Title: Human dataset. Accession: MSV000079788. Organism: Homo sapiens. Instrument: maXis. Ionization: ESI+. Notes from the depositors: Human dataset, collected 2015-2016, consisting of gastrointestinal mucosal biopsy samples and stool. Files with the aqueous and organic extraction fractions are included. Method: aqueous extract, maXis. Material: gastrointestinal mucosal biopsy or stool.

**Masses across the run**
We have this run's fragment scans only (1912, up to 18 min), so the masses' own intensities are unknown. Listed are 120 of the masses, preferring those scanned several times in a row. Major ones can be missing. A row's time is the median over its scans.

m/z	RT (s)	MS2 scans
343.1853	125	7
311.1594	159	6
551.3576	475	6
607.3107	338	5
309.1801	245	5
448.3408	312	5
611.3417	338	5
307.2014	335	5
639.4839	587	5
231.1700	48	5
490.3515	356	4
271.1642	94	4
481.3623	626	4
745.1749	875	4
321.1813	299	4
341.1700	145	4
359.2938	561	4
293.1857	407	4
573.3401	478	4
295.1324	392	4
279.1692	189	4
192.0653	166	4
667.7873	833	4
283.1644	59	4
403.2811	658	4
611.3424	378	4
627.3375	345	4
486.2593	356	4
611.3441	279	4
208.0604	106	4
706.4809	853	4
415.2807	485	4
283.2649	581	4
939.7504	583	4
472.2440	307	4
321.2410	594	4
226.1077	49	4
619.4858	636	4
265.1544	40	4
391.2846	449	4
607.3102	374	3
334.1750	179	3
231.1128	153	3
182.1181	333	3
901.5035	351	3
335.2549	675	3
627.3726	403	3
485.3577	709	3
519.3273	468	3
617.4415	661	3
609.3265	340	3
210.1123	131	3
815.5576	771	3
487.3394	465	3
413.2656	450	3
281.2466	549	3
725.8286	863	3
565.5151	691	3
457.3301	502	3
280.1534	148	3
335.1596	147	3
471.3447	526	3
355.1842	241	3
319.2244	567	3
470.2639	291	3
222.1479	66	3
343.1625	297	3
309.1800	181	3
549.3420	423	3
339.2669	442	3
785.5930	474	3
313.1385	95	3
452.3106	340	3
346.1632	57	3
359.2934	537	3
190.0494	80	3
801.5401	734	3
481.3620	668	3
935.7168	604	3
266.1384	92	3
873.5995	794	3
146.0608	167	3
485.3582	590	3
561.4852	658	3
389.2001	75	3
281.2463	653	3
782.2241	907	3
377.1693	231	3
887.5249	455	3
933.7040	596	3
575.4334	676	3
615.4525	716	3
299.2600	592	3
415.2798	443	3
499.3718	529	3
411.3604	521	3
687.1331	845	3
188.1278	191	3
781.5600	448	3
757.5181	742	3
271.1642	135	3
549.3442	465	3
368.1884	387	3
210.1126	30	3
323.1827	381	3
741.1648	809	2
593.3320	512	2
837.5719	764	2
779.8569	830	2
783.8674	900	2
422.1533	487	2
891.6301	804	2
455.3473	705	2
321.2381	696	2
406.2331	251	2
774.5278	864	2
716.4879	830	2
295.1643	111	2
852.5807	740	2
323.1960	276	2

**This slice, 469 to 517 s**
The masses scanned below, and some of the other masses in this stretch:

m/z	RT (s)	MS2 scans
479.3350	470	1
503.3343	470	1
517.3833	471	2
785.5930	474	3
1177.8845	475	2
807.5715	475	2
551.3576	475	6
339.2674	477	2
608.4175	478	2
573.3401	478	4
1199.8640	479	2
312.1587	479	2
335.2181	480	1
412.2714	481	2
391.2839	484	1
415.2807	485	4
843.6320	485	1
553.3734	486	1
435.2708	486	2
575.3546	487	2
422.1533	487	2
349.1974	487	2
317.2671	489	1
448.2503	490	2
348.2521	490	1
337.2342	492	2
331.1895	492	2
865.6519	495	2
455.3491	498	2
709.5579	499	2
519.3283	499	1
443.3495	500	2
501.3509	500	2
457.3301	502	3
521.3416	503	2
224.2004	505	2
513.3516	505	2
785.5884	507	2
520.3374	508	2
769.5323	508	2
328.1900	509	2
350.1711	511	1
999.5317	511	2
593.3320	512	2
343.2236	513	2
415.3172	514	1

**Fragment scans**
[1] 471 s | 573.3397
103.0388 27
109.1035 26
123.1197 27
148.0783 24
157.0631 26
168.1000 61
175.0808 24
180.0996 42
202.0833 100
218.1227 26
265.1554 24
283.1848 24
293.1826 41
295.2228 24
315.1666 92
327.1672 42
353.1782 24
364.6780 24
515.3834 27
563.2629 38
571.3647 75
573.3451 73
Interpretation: By mass alone: 103.0388 C4H7O3+.

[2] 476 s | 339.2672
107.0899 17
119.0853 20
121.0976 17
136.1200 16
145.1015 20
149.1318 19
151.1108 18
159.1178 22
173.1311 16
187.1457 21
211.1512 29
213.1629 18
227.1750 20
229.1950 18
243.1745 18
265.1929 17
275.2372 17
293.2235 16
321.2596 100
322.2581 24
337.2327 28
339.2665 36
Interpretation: Ion formula probably C24H35O+. This scan alone may not settle the call.

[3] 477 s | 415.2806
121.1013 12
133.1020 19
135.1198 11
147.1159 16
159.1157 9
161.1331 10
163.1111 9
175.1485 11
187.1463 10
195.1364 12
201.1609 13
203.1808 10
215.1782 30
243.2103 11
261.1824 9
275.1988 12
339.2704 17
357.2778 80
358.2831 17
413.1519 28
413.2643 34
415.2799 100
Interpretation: Ion formula C24H40NaO4+; adduct and structure open. (p = 0.99).
Annotated peaks:
  415.2799: C24H40NaO4+ (precursor)
  275.1988: C16H28NaO2+
  261.1824: C15H26NaO2+
  243.2103: C18H27+
  195.1364: C10H20NaO2+
  175.1485: C13H19+
  163.1111: C11H15O+
  161.1331: C12H17+
  147.1159: C11H15+
  133.1020: C10H13+
  121.1013: C9H13+

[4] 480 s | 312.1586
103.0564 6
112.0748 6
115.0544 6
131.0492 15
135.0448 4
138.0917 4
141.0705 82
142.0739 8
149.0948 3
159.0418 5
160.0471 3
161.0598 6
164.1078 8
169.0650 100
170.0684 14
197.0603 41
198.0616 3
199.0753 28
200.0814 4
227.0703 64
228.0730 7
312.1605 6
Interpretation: Ion formula C19H22NO3+; adduct and structure open. (p = 1.00).
Annotated peaks:
  312.1605: C19H22NO3+ (precursor)
  227.0703: C14H11O3+ (loss of C5H11N)
  199.0753: C13H11O2+
  197.0603: C13H9O2+
  169.0650: C12H9O+
  164.1078: C10H14NO+
  161.0598: C10H9O2+
  141.0705: C11H9+
  138.0917: C8H12NO+
  131.0492: C9H7O+
  115.0544: C9H7+
  112.0748: C6H10NO+

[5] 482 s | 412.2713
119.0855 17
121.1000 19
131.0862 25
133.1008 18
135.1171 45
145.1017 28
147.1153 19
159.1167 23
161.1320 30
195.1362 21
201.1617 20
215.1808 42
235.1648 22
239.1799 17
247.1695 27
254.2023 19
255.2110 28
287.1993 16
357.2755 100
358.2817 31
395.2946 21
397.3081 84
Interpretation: By mass alone: 161.1320 C12H17+, 159.1167 C12H15+, 145.1017 C11H13+, 135.1171 C10H15+, 133.1008 C10H13+, 131.0862 C10H11+, 119.0855 C9H11+.

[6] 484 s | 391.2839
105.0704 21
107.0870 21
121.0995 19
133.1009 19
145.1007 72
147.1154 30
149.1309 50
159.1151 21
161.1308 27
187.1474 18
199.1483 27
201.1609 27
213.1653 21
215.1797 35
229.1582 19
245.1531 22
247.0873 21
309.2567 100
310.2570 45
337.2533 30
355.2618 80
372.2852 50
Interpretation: Tentatively 12-Ketolithocholic acid, CC(CCC(=O)O)C1CCC2C3CCC4CC(O)CCC4(C)C3CC(=O)C12C (C24H38O4, [M+H]+). This scan alone may not settle the call. (p = 0.52).
Annotated peaks:
  355.2618: C24H35O2+ (loss of 2 H2O)
  337.2533: C24H33O+ (loss of 3 H2O)
  309.2567: C23H33+
  245.1531: C16H21O2+
  229.1582: C16H21O+
  215.1797: C16H23+
  199.1483: C15H19+
  187.1474: C14H19+
  145.1007: C11H13+
  133.1009: C10H13+
  105.0704: C8H9+
Structure candidates for C24H38O4 [M+H]+, most likely first:
  12-Ketolithocholic acid, CC(CCC(=O)O)C1CCC2C3CCC4CC(O)CCC4(C)C3CC(=O)C12C, p=52%
  CC(CC(O)C(=O)O)C1CCC2C3CCC4CCCCC4(C)C3CC(=O)C12C, p=5%
  7beta-Hydroxy-12-oxo-5beta-cholan-24-oic Acid, CC(CCC(=O)O)C1CCC2C3C(O)CC4CCCCC4(C)C3CC(=O)C12C, p=4%
  other, p=39%

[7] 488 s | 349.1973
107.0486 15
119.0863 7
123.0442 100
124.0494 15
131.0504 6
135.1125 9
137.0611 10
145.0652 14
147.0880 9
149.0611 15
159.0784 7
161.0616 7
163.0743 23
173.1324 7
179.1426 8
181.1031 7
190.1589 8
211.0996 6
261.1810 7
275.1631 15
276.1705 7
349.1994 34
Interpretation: By mass alone: 173.1324 C13H17+, 135.1125 C5H15N2O2+, 123.0442 C7H7O2+, 119.0863 C9H11+.

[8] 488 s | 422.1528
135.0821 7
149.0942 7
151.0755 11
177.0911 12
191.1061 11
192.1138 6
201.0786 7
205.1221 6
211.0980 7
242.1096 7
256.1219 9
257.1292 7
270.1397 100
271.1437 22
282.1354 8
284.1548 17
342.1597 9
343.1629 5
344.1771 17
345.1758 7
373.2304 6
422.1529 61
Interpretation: Tentatively CC(C)c1nc(N(C)S(C)(=O)=O)nc(-c2ccc(F)cc2)c1C=CC1OCCO1 or a related isomer (C20H24FN3O4S, [M+H]+). (p = 0.52).
Annotated peaks:
  422.1529: C20H25FN3O4S+ (precursor)
  344.1771: C19H23FN3O2+ (loss of CH2O2S)
  342.1597: C19H21FN3O2+ (loss of CH4O2S)
  284.1548: C17H19FN3+
  270.1397: C16H17FN3+
  242.1096: C14H13FN3+
  205.1221: C13H17O2+
  191.1061: C12H15O2+
  135.0821: C6H12FO2+

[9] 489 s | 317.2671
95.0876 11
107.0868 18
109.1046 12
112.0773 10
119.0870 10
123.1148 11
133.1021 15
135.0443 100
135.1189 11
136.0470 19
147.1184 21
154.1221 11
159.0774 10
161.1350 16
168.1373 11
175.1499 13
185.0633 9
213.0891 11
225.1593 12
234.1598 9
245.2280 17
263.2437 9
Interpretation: Ion formula probably C18H37O4+. Much of the strong signal is not assigned to this ion.

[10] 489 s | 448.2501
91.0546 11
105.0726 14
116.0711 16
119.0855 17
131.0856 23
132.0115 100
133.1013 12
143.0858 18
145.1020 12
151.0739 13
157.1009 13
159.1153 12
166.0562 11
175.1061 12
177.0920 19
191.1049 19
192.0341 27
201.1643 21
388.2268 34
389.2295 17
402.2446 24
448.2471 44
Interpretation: Ion formula probably C25H38NO4S+. This scan alone may not settle the call. (p = 0.79).
Annotated peaks:
  448.2471: C25H38NO4S+ (precursor)
  402.2446: C24H36NO2S+ (loss of CH2O2)
  201.1643: C15H21+
  177.0920: C11H13O2+
  157.1009: C12H13+
  145.1020: C11H13+
  143.0858: C11H11+
  133.1013: C10H13+
  132.0115: C4H6NO2S+
  131.0856: C10H11+
  119.0855: C9H11+
  116.0711: C5H10NO2+
  105.0726: C5H13S+
  91.0546: C7H7+

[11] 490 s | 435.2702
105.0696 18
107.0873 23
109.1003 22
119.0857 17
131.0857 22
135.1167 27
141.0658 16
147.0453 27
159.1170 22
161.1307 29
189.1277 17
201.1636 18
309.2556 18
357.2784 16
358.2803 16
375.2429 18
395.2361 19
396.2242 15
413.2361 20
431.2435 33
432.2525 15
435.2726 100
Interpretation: Ion formula probably C23H40NaO6+. This scan alone may not settle the call. (p = 0.65).
Annotated peaks:
  435.2726: C23H40NaO6+ (precursor)
  357.2784: C22H38NaO2+ (loss of CH2O4)
  201.1636: C15H21+
  189.1277: C13H17O+
  159.1170: C12H15+
  135.1167: C10H15+
  131.0857: C10H11+
  119.0857: C9H11+
  109.1003: C8H13+
  105.0696: C8H9+

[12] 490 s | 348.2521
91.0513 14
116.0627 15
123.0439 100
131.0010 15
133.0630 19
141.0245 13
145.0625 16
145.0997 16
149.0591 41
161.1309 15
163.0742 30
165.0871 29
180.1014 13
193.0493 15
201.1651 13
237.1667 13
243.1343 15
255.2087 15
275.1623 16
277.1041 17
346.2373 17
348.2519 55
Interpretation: Ion formula C21H34NO3+; adduct and structure open.

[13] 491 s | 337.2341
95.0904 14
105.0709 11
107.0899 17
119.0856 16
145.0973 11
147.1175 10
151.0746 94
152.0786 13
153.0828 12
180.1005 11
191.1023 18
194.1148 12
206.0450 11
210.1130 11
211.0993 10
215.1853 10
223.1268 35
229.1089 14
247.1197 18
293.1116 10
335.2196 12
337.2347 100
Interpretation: By mass alone: 119.0856 C9H11+.

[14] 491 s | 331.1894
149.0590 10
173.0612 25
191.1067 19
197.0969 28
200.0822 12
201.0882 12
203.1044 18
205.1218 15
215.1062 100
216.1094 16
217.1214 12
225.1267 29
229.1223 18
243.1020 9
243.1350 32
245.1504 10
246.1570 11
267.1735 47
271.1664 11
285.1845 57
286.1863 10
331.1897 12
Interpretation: Tentatively CC(C)c1cc(O)c2c(c1O)C1CC3C(C)(C)CCCC23C(=O)O1 or a related isomer (C20H26O4, [M+H]+). (p = 0.51). Class: Prenol lipids.
Annotated peaks:
  331.1897: C20H27O4+ (precursor)
  285.1845: C19H25O2+ (loss of CH2O2)
  267.1735: C19H23O+ (loss of CH2O2 + H2O)
  243.1020: C15H15O3+ (loss of C5H12O)
  229.1223: C15H17O2+
  225.1267: C16H17O+
  217.1214: C14H17O2+
  215.1062: C14H15O2+
  205.1218: C13H17O2+
  200.0822: C13H12O2+•
  197.0969: C14H13O+
  191.1067: C12H15O2+
  149.0590: C9H9O2+

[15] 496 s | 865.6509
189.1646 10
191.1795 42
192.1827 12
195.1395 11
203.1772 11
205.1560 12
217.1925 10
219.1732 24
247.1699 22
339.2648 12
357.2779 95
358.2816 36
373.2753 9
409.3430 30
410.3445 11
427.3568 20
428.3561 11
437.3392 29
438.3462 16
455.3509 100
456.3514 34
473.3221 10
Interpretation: No confident match or formula.

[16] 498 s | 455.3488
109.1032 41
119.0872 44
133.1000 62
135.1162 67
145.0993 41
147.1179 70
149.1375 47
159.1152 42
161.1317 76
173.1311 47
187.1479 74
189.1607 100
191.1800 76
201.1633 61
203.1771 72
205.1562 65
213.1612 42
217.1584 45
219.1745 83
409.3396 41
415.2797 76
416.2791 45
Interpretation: Ion formula probably C30H47O3+.

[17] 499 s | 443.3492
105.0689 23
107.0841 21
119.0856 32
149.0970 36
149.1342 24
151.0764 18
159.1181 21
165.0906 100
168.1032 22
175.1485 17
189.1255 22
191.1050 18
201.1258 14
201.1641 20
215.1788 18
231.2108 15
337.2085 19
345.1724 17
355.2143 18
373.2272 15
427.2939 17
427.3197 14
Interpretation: Ion formula probably C29H47O3+.

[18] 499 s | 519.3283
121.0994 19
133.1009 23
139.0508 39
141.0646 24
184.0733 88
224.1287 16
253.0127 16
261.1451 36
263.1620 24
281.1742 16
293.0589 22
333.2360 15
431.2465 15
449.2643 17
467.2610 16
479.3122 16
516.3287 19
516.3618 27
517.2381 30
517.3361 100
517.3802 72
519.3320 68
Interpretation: By mass alone: 133.1009 C10H13+.

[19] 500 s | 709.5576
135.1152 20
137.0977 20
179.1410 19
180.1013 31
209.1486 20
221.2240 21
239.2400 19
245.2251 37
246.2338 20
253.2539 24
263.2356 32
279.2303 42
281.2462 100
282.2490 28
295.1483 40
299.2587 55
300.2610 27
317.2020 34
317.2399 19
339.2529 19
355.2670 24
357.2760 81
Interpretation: No annotation.

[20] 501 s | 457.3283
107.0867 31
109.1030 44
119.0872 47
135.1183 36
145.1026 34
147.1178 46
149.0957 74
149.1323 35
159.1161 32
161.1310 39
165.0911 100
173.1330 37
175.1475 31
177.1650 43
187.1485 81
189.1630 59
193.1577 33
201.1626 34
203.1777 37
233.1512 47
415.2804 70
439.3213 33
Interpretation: Ion formula probably C29H45O4+.

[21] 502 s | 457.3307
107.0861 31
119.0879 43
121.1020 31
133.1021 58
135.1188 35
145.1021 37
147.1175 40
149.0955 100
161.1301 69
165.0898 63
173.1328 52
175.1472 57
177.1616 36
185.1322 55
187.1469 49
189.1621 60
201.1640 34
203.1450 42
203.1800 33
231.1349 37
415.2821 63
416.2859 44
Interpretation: Ion formula C29H45O4+; adduct and structure open. This scan alone may not settle the call. (p = 0.95).
Annotated peaks:
  415.2821: C26H39O4+ (loss of C3H6)
  203.1800: C15H23+
  201.1640: C15H21+
  185.1322: C14H17+
  175.1472: C13H19+
  173.1328: C13H17+
  149.0955: C10H13O+
  147.1175: C11H15+
  145.1021: C11H13+
  133.1021: C10H13+
  121.1020: C9H13+
  107.0861: C8H11+

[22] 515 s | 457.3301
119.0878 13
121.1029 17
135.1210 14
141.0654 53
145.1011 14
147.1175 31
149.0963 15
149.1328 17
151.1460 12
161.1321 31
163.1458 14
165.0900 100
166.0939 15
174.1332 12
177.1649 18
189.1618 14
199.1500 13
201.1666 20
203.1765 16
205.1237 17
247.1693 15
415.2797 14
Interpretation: Ion formula probably C29H45O4+.

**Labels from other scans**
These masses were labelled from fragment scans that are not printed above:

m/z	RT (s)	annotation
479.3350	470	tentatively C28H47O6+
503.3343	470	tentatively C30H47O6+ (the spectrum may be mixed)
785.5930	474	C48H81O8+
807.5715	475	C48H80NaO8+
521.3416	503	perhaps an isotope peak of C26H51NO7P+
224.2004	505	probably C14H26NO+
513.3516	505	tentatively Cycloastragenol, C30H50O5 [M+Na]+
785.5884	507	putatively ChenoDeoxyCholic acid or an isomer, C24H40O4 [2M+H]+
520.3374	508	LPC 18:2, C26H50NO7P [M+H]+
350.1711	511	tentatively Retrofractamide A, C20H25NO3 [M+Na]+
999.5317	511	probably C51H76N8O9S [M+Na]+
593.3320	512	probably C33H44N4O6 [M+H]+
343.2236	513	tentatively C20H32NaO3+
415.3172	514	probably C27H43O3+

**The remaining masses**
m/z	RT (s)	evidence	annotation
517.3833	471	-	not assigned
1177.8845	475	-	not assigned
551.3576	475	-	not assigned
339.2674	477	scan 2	tentatively C24H35O+
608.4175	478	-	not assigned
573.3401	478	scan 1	not assigned
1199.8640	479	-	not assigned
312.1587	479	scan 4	C19H22NO3+
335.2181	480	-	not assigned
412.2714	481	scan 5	not assigned
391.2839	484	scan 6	tentatively 12-Ketolithocholic acid, C24H38O4 [M+H]+
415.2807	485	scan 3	C24H40NaO4+
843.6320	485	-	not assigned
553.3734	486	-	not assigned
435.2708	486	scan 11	tentatively C23H40NaO6+
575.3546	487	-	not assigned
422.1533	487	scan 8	tentatively CC(C)c1nc(N(C)S(C)(=O)=O)nc(-c2ccc(F)cc2)c1C=CC1OCCO1 or an isomer, C20H24FN3O4S [M+H]+
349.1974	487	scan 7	not assigned
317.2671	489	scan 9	tentatively C18H37O4+ (the spectrum may be mixed)
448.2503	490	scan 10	tentatively C25H38NO4S+
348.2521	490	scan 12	probably C21H34NO3+
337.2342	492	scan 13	not assigned
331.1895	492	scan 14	tentatively CC(C)c1cc(O)c2c(c1O)C1CC3C(C)(C)CCCC23C(=O)O1 or an isomer, C20H26O4 [M+H]+
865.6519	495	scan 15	not assigned
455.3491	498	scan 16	tentatively C30H47O3+
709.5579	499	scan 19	not assigned
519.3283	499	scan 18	not assigned
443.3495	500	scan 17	tentatively C29H47O3+
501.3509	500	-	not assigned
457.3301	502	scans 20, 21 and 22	tentatively C29H45O4+
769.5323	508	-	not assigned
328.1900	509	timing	probably [M+H]+ of the molecule that gives 350.1711 (tentatively Retrofractamide A)

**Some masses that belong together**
- At 511 s, 2 masses probably come from one molecule, tentatively Retrofractamide A (C20H25NO3): 350.1711 [M+Na]+ and 328.1900 [M+H]+.